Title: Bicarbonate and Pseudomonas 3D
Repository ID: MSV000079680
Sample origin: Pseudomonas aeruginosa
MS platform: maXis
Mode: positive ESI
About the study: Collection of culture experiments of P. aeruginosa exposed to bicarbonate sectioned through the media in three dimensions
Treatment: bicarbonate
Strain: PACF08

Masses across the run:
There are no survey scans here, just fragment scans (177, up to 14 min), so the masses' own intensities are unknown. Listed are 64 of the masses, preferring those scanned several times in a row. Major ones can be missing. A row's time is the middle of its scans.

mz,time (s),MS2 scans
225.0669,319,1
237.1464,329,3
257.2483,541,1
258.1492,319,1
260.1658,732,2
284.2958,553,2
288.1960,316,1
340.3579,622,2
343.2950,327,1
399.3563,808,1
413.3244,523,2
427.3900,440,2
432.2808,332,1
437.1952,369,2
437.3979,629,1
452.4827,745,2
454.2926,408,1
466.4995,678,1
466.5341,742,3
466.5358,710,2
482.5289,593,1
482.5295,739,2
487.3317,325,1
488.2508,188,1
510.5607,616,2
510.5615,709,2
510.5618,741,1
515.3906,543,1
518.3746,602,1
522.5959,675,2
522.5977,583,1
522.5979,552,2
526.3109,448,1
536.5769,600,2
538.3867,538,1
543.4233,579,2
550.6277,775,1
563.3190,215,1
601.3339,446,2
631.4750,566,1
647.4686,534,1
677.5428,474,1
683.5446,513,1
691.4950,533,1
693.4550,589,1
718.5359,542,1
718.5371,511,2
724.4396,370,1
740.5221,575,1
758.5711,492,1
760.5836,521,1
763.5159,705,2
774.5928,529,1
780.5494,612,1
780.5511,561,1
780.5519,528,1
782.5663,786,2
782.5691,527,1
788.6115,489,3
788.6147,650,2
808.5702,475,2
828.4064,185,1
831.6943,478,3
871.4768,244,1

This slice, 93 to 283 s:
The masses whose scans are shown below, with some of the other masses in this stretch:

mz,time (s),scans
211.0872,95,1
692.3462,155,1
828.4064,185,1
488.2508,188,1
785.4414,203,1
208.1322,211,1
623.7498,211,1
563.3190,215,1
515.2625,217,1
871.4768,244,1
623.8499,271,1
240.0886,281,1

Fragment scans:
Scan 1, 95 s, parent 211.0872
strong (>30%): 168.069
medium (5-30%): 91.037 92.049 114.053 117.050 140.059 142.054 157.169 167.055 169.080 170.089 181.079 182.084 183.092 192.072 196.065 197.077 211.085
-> C13H11N2O+; most likely C13H10N2O as [M+H]+. No structure assigned.

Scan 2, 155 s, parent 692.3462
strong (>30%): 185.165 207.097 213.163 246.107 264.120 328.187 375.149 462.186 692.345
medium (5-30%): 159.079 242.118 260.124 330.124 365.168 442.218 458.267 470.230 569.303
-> Best ion formula, uncertain: C28H50N7O13+.
Annotated peaks:
159.079 = C9H9N3+•
185.165 = C10H21N2O+
213.163 = C16H21+
242.118 = C15H16NO2+
462.186 = C19H30N2O11+•
470.230 = C25H32N3O6+
569.303 = C23H45N4O12+
692.345 = C28H50N7O13+ (precursor)
Structure candidates for C28H49N7O13 [M+H]+, most likely first:
CCC(C)C(N)C(=O)NC(C(=O)NC(CC(=O)O)C(=O)NC(C(=O)NCC(=O)NC(C(=O)NC(CO)C(=O)O)C(C)O)C(C)O)C(C)C: 0.18
something else: 0.82

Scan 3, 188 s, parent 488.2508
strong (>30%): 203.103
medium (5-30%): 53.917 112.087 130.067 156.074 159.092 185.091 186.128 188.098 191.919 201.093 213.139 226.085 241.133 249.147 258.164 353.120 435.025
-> Best ion formula, uncertain: C24H34N5O6+. This ion alone may not settle the call.
Annotated peaks:
112.087 = C5H10N3+
159.092 = C10H11N2+
185.091 = C8H13N2O3+
186.128 = C13H16N+
203.103 = C8H15N2O4+
213.139 = C14H17N2+
241.133 = C15H17N2O+
249.147 = C15H21O3+

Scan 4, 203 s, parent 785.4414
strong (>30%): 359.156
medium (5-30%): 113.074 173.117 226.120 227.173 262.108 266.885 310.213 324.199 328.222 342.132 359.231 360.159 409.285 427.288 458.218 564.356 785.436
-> C35H61N8O12+; most likely C35H60N8O12 as [M+H]+. No structure assigned. A better scan would help confirm this.
Annotated peaks:
173.117 = C9H17O3+
227.173 = C8H19N8+
310.213 = C16H28N3O3+
785.436 = C35H61N8O12+ (precursor)

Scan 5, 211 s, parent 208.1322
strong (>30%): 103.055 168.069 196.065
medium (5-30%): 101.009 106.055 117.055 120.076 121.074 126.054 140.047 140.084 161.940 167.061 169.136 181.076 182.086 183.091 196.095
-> Best ion formula, uncertain: C12H18NO2+. A better scan would help confirm this. Much of the strong signal is not assigned to this ion.

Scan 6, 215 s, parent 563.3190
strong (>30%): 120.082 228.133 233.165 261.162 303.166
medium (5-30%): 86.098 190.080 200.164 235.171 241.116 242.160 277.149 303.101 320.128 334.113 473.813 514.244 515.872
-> Best ion formula, uncertain: C27H43N6O7+.
Annotated peaks:
120.082 = C8H10N+
200.164 = C11H22NO2+
228.133 = C10H18N3O3+
233.165 = C14H21N2O+
242.160 = C10H20N5O2+
261.162 = C20H21+
277.149 = C10H21N4O5+
303.101 = C20H15O3+
303.166 = C12H23N4O5+
334.113 = C14H16N5O5+

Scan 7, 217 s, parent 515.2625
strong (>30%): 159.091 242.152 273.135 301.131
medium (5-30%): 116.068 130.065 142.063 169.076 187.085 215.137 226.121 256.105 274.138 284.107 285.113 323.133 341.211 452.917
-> By mass alone: 159.091 C10H11N2+, 130.065 C9H8N+.

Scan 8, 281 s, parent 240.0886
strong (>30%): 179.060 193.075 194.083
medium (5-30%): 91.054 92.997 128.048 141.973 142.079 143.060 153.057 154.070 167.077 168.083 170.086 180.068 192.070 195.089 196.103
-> Neutral losses: CH2O2 to 194.083, C2H4O2 to 180.068. By mass alone: 143.060 C9H7N2+, 91.054 C7H7+.

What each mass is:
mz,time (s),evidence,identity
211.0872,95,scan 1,probably C13H10N2O [M+H]+
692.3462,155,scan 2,tentatively C28H50N7O13+
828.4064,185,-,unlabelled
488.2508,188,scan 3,tentatively C24H34N5O6+
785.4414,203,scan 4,probably C35H60N8O12 [M+H]+
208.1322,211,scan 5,tentatively C12H18NO2+ (the spectrum may be mixed)
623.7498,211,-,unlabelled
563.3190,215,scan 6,tentatively C27H43N6O7+
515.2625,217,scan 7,unlabelled
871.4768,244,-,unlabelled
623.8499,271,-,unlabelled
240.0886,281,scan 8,unlabelled